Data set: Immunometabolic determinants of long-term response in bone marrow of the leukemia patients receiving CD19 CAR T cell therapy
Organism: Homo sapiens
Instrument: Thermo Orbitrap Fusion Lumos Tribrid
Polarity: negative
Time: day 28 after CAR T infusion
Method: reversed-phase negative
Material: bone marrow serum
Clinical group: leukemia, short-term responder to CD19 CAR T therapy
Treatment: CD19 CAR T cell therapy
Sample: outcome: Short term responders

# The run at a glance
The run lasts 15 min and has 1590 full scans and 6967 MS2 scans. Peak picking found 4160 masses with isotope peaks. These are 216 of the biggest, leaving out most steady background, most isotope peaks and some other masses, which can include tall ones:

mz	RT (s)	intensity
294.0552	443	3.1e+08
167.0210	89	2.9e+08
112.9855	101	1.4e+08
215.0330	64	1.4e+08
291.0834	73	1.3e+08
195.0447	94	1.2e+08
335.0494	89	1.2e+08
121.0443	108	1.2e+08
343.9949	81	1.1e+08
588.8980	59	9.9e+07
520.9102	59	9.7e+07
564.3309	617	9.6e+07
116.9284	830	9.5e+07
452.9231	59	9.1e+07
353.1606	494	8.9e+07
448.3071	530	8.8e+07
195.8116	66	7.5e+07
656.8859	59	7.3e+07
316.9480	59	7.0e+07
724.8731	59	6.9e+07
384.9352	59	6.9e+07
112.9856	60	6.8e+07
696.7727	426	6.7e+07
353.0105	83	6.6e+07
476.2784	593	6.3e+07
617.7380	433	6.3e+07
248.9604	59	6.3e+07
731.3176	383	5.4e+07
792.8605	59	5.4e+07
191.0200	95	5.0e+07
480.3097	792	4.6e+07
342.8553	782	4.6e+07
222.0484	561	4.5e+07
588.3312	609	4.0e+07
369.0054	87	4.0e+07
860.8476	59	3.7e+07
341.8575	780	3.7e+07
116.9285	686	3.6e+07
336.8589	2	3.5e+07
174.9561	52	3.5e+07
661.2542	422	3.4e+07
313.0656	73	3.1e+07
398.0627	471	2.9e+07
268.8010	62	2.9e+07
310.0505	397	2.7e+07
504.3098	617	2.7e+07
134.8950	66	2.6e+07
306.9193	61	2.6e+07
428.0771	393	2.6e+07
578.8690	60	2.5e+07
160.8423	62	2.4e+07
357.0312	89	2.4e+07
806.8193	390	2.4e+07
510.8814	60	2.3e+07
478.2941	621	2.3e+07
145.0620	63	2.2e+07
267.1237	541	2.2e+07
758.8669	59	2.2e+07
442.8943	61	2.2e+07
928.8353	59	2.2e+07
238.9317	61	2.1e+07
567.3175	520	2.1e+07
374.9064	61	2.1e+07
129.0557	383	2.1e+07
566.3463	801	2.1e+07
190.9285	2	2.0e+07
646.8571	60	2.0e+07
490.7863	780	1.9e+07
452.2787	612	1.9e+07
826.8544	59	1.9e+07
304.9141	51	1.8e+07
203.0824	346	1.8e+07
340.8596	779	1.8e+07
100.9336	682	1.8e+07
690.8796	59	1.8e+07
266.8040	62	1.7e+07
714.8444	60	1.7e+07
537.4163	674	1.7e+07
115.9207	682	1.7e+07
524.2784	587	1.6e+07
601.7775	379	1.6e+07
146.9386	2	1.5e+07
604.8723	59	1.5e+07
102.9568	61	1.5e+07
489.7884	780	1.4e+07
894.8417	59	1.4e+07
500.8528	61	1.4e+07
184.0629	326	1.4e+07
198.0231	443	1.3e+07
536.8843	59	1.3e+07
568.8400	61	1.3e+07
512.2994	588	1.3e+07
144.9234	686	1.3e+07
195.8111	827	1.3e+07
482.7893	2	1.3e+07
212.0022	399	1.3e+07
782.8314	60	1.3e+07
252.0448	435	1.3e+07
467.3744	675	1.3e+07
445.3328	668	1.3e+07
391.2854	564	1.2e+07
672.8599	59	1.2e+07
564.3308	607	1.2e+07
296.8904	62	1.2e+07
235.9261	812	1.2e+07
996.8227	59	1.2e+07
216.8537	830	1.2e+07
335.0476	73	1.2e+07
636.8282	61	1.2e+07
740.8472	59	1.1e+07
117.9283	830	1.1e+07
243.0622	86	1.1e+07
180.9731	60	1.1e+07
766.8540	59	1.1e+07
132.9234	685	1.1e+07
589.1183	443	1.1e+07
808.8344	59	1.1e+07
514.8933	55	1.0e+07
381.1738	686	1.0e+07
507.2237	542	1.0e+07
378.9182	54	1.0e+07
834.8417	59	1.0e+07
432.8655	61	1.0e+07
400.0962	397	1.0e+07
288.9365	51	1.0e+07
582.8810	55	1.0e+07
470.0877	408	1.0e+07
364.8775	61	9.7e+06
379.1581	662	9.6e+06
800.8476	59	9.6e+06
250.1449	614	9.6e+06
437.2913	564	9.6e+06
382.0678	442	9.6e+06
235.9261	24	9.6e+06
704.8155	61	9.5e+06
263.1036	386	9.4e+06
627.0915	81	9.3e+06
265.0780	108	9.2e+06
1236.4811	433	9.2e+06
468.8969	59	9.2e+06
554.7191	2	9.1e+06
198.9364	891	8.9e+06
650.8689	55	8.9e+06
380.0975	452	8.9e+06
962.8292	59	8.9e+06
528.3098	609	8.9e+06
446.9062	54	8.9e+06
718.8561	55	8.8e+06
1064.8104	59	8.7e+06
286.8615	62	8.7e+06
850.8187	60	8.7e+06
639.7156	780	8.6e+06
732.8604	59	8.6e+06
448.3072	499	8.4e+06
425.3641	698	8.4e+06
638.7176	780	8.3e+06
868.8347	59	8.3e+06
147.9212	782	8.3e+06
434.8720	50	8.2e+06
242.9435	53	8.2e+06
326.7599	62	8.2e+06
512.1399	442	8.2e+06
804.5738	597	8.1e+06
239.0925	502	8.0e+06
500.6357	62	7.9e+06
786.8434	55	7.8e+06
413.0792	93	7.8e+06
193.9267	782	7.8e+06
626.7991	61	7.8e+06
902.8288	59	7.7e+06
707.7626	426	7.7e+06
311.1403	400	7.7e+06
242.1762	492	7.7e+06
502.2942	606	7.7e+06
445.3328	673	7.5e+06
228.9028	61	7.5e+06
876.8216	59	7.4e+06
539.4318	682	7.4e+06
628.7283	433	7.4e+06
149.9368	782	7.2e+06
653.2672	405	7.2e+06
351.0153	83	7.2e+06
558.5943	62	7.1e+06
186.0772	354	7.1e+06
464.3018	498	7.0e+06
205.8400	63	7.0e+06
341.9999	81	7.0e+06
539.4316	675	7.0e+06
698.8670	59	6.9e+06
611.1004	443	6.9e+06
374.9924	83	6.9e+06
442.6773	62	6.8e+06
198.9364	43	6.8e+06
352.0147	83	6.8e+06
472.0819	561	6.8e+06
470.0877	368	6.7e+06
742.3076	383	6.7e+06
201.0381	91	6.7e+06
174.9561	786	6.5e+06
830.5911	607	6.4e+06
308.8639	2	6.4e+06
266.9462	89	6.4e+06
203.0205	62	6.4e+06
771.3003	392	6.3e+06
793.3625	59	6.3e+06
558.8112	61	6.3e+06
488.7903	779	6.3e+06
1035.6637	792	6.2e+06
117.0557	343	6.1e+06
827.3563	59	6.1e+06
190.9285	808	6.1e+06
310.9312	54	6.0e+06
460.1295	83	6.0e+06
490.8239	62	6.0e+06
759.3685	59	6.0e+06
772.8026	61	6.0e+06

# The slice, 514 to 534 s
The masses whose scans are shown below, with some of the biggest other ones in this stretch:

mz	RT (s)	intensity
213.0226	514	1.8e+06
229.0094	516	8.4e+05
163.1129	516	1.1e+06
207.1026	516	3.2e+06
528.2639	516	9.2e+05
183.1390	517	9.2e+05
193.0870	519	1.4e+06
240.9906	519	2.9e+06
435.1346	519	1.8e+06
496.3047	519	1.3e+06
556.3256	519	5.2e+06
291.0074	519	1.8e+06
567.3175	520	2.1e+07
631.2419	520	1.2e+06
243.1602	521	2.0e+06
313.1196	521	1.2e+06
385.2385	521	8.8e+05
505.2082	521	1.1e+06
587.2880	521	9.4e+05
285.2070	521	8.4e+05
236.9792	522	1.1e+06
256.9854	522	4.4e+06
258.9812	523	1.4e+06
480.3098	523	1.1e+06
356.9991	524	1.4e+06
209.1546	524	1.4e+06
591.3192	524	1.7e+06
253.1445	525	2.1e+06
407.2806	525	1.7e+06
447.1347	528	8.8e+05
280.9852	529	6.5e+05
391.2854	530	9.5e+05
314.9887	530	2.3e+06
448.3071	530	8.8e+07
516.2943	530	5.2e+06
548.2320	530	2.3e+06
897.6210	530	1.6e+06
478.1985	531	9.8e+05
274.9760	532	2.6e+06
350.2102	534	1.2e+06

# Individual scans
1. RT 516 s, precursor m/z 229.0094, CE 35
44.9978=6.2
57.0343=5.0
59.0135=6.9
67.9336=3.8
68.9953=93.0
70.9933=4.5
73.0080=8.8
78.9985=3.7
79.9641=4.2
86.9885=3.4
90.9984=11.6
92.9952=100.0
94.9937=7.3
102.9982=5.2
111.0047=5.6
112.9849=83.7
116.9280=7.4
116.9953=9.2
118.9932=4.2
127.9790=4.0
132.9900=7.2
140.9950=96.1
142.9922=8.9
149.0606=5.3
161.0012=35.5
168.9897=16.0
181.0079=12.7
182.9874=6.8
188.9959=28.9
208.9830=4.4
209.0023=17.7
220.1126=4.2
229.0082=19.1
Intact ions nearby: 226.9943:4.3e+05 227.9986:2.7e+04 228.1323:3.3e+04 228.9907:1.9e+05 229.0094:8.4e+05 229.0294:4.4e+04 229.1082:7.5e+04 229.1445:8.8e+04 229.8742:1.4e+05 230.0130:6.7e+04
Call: The ion is C8H3F6O-. (p = 0.91).
Peaks: m/z 68.9953 CF3- (loss of C7H3F3O); m/z 70.9933 C3FO- (loss of C5H3F5); m/z 92.9952 C3F3- (loss of C5H3F3O); m/z 116.9953 C5F3- (loss of C3H3F3O); m/z 132.9900 C5F3O- (loss of C3H3F3); m/z 142.9922 C4F5- (loss of C4H3FO); m/z 161.0012 C7HF4- (loss of CH2F2O); m/z 182.9874 C6F5O- (loss of C2H3F); m/z 209.0023 C8H2F5O- (loss of HF); m/z 229.0082 C8H3F6O- (precursor)

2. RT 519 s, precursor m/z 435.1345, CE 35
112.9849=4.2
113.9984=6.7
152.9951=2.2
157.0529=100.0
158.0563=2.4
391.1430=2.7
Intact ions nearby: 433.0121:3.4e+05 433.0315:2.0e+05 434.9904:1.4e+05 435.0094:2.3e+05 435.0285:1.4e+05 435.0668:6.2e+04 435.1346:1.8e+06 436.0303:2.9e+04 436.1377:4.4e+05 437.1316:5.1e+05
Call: [M-H]- of C22H21ClN6O2; best candidate, uncertain: Losartan carboxylic acid, CCCCc1nc(Cl)c(C(=O)O)n1Cc1ccc(-c2ccccc2-c2nn[nH]n2)cc1. (p = 0.66). Class: Benzene and substituted derivatives.
Peaks: m/z 157.0529 C7H10ClN2-
Candidates for C22H21ClN6O2 [M-H]-, with the chance of each: 66% Losartan carboxylic acid, CCCCc1nc(Cl)c(C(=O)O)n1Cc1ccc(-c2ccccc2-c2nn[nH]n2)cc1; 3% CCCCc1nc(Cl)c(C(=O)O)n1Cc1ccc(-c2ccccc2)c(-c2nn[nH]n2)c1; 31% something else

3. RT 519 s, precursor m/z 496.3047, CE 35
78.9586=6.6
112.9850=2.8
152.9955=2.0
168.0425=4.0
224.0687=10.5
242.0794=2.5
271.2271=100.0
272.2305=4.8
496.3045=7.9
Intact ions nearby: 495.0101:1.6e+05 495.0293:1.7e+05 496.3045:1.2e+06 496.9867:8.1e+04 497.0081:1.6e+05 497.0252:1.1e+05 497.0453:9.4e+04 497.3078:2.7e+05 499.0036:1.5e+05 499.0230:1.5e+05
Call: The ion is C23H47NO8P-. (p = 0.96).
Peaks: m/z 78.9586 O3P-; m/z 168.0425 C4H11NO4P-; m/z 224.0687 C7H15NO5P-; m/z 271.2271 C16H31O3-; m/z 496.3045 C23H47NO8P- (precursor)

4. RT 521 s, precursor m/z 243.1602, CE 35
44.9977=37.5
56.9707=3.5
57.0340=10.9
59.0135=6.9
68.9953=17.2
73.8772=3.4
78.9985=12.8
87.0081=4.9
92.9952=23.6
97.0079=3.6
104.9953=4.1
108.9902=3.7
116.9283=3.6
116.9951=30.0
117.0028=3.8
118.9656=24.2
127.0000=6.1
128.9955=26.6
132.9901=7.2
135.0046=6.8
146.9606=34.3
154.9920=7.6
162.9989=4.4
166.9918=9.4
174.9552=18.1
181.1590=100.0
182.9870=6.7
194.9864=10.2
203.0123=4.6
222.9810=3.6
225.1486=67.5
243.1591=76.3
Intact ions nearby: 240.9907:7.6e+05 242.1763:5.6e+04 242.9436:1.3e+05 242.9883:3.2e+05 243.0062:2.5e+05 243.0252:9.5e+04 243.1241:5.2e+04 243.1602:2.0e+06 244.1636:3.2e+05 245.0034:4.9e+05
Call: Ion C13H23O4-, likely [M-H]- of C13H24O4; structure open. (p = 0.98). Class: Fatty Acyls.
Peaks: m/z 44.9977 CHO2- (loss of C12H22O2); m/z 57.0340 C3H5O- (loss of C10H18O3); m/z 59.0135 C2H3O2- (loss of C11H20O2); m/z 87.0081 C3H3O3- (loss of C10H20O); m/z 181.1590 C12H21O- (loss of CH2O3); m/z 225.1486 C13H21O3- (loss of H2O); m/z 243.1591 C13H23O4- (precursor)
Candidates for C13H24O4 [M-H]-, with the chance of each: 23% Brassylic acid, O=C(O)CCCCCCCCCCCC(=O)O; 6% 2-propan-2-yldecanedioic acid, CC(C)C(CCCCCCCC(=O)O)C(=O)O; 71% something else

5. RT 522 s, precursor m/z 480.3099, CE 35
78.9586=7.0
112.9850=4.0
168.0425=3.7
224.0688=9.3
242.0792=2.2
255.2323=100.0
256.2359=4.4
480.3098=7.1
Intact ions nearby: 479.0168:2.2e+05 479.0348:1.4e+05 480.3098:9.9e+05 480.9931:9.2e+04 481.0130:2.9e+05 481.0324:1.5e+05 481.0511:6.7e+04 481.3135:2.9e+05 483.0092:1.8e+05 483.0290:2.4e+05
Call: Ion C23H47NO7P-, likely [M-H]- of C23H48NO7P; structure open. (p = 0.99). Class: Glycerophospholipids.
Peaks: m/z 78.9586 O3P-; m/z 224.0688 C7H15NO5P-; m/z 255.2323 C16H31O2-; m/z 480.3098 C23H47NO7P- (precursor)

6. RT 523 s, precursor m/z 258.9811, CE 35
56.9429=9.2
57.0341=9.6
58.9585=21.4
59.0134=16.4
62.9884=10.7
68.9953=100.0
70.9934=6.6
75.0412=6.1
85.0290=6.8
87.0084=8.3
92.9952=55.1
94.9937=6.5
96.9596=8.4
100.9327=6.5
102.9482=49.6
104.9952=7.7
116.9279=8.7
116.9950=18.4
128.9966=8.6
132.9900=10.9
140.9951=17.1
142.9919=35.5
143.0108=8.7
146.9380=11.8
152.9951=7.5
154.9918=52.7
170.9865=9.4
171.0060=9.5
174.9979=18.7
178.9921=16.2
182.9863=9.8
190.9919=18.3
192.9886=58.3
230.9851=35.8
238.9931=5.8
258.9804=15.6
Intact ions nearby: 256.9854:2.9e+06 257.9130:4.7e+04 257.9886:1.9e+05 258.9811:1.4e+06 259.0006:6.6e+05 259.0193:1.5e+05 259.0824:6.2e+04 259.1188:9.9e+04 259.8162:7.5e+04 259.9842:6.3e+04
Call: Mass differences fit CO to 230.9851.

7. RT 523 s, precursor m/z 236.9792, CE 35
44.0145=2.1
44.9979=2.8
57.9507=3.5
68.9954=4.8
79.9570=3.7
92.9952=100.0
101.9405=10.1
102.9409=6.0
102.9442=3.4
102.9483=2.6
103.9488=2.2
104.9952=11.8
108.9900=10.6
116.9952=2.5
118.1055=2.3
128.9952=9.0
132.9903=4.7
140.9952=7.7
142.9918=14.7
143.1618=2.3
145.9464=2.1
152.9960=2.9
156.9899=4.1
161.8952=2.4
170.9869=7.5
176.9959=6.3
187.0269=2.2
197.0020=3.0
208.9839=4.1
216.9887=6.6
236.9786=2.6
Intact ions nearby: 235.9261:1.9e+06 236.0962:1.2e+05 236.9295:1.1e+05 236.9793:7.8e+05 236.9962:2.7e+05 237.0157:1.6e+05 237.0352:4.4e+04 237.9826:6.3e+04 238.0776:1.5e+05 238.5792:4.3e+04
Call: Best ion formula, uncertain: C6F7O2-. (p = 0.63).
Peaks: m/z 68.9954 CF3- (loss of C5F4O2); m/z 92.9952 C3F3- (loss of C3F4O2); m/z 104.9952 C4F3- (loss of C2F4O2); m/z 108.9900 C3F3O- (loss of C3F4O); m/z 142.9918 C4F5- (loss of C2F2O2); m/z 170.9869 C5F5O- (loss of CF2O); m/z 208.9839 C5F7O- (loss of CO); m/z 236.9786 C6F7O2- (precursor)

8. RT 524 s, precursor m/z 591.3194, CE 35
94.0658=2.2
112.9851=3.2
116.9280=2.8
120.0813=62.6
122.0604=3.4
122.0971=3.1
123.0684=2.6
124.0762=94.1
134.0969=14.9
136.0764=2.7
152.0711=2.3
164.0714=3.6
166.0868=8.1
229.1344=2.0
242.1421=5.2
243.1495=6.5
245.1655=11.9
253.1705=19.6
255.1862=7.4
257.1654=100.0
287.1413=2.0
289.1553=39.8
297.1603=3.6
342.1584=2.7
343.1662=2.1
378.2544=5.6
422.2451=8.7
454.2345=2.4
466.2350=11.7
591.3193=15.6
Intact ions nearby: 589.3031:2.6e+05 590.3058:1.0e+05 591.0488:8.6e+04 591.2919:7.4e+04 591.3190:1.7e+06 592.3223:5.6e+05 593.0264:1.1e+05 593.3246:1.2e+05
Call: Ion C33H43N4O6-, likely [M-H]- of C33H44N4O6; structure open. (p = 0.98). Class: Tetrapyrroles and derivatives.
Peaks: m/z 120.0813 C8H10N-; m/z 124.0762 C7H10NO-; m/z 134.0969 C9H12N-; m/z 166.0868 C9H12NO2-; m/z 243.1495 C15H19N2O-; m/z 245.1655 C15H21N2O-; m/z 253.1705 C17H21N2-; m/z 255.1862 C17H23N2-; m/z 257.1654 C16H21N2O-; m/z 466.2350 C31H32NO3-; m/z 591.3193 C33H43N4O6- (precursor)
Candidates for C33H44N4O6 [M-H]-, with the chance of each: 43% Urobilinogen, CCC1=C(C)C(Cc2[nH]c(Cc3[nH]c(CC4NC(=O)C(C)=C4CC)c(C)c3CCC(=O)O)c(CCC(=O)O)c2C)NC1=O; 6% CCC1=C(C)C(Cc2[nH]c(Cc3[nH]c(CC4NC(=O)C(CC)=C4C)c(C)c3CCC(=O)O)c(CCC(=O)O)c2C)NC1=O; 51% something else

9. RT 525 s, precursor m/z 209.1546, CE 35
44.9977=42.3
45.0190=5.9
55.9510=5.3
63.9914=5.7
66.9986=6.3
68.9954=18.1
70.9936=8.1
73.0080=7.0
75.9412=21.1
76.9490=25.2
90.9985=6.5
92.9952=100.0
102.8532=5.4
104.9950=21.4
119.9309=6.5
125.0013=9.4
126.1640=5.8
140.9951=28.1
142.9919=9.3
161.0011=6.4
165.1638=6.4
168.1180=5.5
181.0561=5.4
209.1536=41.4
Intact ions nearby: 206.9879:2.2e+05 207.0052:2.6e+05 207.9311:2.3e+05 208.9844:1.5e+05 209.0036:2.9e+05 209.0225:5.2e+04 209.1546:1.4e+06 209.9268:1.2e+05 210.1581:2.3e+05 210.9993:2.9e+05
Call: The ion is C13H21O2-. May be an in-source fragment. Some main peaks are unassigned, so the spectrum may be mixed.

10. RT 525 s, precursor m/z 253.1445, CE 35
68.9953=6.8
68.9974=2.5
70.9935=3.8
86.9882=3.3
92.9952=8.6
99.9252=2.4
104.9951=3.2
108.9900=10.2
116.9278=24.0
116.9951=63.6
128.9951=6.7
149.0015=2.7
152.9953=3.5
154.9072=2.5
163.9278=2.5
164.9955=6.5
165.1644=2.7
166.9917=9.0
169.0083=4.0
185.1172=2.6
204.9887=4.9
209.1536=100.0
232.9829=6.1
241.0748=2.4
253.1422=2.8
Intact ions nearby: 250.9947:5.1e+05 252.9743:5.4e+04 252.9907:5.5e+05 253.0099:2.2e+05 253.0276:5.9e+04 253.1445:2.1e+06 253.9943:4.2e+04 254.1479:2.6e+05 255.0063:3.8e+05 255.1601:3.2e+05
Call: [M-H]- of C14H22O4; best candidate, uncertain: C=C1C(=O)OC(CCCCCCCC)C1C(=O)O. (p = 0.68).
Peaks: m/z 209.1536 C13H21O2- (loss of CO2); m/z 253.1422 C14H21O4- (precursor)
Candidates for C14H22O4 [M-H]-, with the chance of each: 68% C=C1C(=O)OC(CCCCCCCC)C1C(=O)O; 32% something else

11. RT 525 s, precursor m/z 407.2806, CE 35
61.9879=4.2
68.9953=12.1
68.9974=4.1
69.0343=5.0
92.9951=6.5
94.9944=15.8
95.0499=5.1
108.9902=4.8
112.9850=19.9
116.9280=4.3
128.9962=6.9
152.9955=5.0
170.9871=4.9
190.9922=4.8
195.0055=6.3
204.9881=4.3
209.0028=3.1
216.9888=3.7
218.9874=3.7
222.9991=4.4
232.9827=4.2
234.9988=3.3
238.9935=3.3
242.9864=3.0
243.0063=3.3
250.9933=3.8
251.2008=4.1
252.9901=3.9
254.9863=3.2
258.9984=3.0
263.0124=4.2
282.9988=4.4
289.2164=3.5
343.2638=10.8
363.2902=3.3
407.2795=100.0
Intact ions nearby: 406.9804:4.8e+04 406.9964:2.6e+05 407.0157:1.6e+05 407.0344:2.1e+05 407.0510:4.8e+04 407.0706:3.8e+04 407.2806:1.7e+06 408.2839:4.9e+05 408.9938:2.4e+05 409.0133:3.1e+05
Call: The ion is C24H39O5-.

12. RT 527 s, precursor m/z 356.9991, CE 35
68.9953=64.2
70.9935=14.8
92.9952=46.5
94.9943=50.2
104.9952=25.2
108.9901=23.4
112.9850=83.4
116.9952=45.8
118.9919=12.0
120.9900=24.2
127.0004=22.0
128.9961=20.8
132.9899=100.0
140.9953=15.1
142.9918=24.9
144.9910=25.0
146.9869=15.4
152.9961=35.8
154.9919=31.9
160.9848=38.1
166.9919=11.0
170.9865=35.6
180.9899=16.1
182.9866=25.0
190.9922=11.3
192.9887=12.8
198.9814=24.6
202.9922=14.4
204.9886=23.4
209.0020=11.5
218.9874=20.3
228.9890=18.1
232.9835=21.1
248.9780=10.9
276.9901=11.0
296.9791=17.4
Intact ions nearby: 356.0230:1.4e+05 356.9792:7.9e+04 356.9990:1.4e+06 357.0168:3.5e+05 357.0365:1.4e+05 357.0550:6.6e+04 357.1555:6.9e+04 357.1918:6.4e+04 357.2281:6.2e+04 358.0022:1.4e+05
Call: Unassigned.

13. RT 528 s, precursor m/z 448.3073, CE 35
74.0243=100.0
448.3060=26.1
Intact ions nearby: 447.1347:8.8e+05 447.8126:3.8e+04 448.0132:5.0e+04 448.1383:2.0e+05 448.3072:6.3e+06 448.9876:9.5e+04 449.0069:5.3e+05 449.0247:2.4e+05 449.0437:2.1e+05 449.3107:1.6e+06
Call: Likely Glycoursodeoxycholic acid, CC(CCC(=O)NCC(=O)O)C1CCC2C3C(O)CC4CC(O)CCC4(C)C3CCC12C or a close isomer (C26H43NO5, [M-H]-). (p = 0.84). Class: Steroids and steroid derivatives.
Peaks: m/z 74.0243 C2H4NO2-; m/z 448.3060 C26H42NO5- (precursor)

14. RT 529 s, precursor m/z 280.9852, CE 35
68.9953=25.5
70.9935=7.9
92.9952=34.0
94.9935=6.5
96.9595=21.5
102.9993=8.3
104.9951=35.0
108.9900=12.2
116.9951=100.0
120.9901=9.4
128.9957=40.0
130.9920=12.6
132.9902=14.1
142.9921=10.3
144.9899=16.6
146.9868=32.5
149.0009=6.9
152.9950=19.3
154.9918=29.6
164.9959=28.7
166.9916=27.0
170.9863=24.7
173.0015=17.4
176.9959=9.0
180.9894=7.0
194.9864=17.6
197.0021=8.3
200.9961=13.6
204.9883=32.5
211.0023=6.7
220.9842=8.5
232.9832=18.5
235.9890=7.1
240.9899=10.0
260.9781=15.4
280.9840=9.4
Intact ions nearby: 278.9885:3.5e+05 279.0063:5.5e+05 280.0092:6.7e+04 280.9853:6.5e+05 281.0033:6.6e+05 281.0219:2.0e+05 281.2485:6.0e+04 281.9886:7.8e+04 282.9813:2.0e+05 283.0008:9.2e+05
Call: Unassigned. The spectrum may be mixed.

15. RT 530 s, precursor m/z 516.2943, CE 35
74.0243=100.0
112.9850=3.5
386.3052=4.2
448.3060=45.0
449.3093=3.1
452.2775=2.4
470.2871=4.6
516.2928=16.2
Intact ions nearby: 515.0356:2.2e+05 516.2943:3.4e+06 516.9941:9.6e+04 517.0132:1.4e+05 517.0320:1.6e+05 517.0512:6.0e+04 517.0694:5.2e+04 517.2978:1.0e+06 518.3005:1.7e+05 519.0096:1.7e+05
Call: Comes out with scan 13, and together they fit one molecule, C26H43NO5, as [M-H]- there and [M-H+HCOONa]- here. Likely Glycoursodeoxycholic acid, CC(CCC(=O)NCC(=O)O)C1CCC2C3C(O)CC4CC(O)CCC4(C)C3CCC12C or a close isomer (C26H43NO5, [M-H+HCOONa]-). (p = 0.73). Class: Steroids and steroid derivatives. This ion alone may not settle the call.
Peaks: m/z 74.0243 C2H4NO2-; m/z 386.3052 C25H40NO2- (loss of C2H3NaO5); m/z 470.2871 C26H41NNaO5- (loss of CH2O2); m/z 516.2928 C27H43NNaO7- (precursor)

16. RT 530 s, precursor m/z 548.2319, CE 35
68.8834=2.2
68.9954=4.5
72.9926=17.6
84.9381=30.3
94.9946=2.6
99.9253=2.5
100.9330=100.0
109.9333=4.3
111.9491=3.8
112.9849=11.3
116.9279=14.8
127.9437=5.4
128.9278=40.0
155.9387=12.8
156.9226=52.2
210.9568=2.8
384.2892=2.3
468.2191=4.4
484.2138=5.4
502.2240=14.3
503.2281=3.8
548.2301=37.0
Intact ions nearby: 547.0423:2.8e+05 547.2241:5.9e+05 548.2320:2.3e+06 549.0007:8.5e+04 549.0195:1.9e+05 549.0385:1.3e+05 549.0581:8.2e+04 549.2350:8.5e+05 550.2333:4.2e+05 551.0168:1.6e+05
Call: Best ion formula, uncertain: C26H39NNaO8S-. This ion alone may not settle the call. Some main peaks are unassigned, so the spectrum may be mixed.

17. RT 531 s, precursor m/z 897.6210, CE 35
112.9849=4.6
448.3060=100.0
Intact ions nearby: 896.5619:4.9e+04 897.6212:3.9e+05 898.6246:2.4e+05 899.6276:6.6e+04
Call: Elutes with scan 13, and together they fit one molecule, C26H43NO5, as [M-H]- there and [2M-H]- here. The ion is then C52H85N2O10-.
Peaks: m/z 448.3060 C29H40N2O2-•

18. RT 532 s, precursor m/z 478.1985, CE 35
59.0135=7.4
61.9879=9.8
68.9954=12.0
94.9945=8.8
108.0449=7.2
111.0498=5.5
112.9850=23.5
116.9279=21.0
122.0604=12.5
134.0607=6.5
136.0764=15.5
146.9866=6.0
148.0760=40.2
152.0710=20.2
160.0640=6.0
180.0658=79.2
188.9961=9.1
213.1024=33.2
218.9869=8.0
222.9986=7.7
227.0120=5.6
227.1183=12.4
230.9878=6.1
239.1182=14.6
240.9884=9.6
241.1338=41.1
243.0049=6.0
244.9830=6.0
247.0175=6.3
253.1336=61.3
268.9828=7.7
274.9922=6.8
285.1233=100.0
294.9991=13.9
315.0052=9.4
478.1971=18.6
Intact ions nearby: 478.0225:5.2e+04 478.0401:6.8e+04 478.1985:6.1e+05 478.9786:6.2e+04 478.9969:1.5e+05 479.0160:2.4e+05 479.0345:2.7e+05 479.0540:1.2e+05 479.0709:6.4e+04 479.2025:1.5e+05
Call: Ion C26H28N3O6-, likely [M-H]- of C26H29N3O6; structure open. (p = 0.98). Class: Tetrapyrroles and derivatives.
Peaks: m/z 59.0135 C2H3O2-; m/z 108.0449 C6H6NO-; m/z 122.0604 C7H8NO-; m/z 134.0607 C8H8NO-; m/z 136.0764 C8H10NO-; m/z 148.0760 C9H10NO-; m/z 152.0710 C8H10NO2-; m/z 180.0658 C9H10NO3-; m/z 213.1024 C13H13N2O-; m/z 227.1183 C14H15N2O-; m/z 239.1182 C15H15N2O-; m/z 241.1338 C15H17N2O-; m/z 253.1336 C16H17N2O-; m/z 285.1233 C16H17N2O3- (loss of C10H11NO3); m/z 478.1971 C26H28N3O6- (precursor)
Candidates for C26H29N3O6 [M-H]-, with the chance of each: 11% C=CC1=C(C)C(=Cc2[nH]c(Cc3[nH]c(C=O)c(C)c3CCC(=O)O)c(CCC(=O)O)c2C)NC1=O; 8% C=CC1=C(C)C(=O)NC1=Cc1[nH]c(Cc2[nH]c(C=O)c(C)c2CCC(=O)O)c(CCC(=O)O)c1C; 81% something else

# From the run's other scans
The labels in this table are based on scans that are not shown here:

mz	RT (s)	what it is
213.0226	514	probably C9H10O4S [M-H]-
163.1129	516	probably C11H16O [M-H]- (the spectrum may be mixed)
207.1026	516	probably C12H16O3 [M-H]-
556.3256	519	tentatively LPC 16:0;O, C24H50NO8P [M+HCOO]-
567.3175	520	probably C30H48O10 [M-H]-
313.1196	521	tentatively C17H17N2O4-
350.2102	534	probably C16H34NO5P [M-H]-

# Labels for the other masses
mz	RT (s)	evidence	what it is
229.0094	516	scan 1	C8H3F6O-
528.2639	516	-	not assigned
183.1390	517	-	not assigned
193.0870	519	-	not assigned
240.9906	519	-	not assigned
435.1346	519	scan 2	tentatively Losartan carboxylic acid, C22H21ClN6O2 [M-H]-
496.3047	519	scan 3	C23H47NO8P-
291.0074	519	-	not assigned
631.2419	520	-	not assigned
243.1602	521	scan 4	probably C13H24O4 [M-H]-
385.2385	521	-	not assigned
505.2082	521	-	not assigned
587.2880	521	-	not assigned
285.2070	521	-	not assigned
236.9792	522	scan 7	tentatively C6F7O2-
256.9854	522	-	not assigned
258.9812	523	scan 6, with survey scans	probably an isotope peak of 256.9854
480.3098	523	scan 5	probably C23H48NO7P [M-H]-
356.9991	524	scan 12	not assigned
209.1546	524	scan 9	probably C13H21O2- (the spectrum may be mixed)
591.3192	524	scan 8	probably C33H44N4O6 [M-H]-
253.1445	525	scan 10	tentatively C=C1C(=O)OC(CCCCCCCC)C1C(=O)O, C14H22O4 [M-H]-
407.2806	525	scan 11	probably C24H39O5-
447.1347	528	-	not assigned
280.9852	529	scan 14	not assigned
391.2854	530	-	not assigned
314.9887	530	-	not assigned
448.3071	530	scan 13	likely Glycoursodeoxycholic acid or an isomer, C26H43NO5 [M-H]-
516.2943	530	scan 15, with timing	probably [M-H+HCOONa]- of the molecule that gives 448.3071 (likely Glycoursodeoxycholic acid or an isomer)
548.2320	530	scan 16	tentatively C26H39NNaO8S- (the spectrum may be mixed)
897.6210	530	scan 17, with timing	probably [2M-H]- of the molecule that gives 448.3071 (likely Glycoursodeoxycholic acid or an isomer)
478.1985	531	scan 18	probably C26H29N3O6 [M-H]-
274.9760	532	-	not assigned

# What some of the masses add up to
- At 530 s, 3 masses probably come from one molecule, likely Glycoursodeoxycholic acid or an isomer (C26H43NO5): 448.3071 [M-H]-, 516.2943 [M-H+HCOONa]- and 897.6210 [2M-H]-.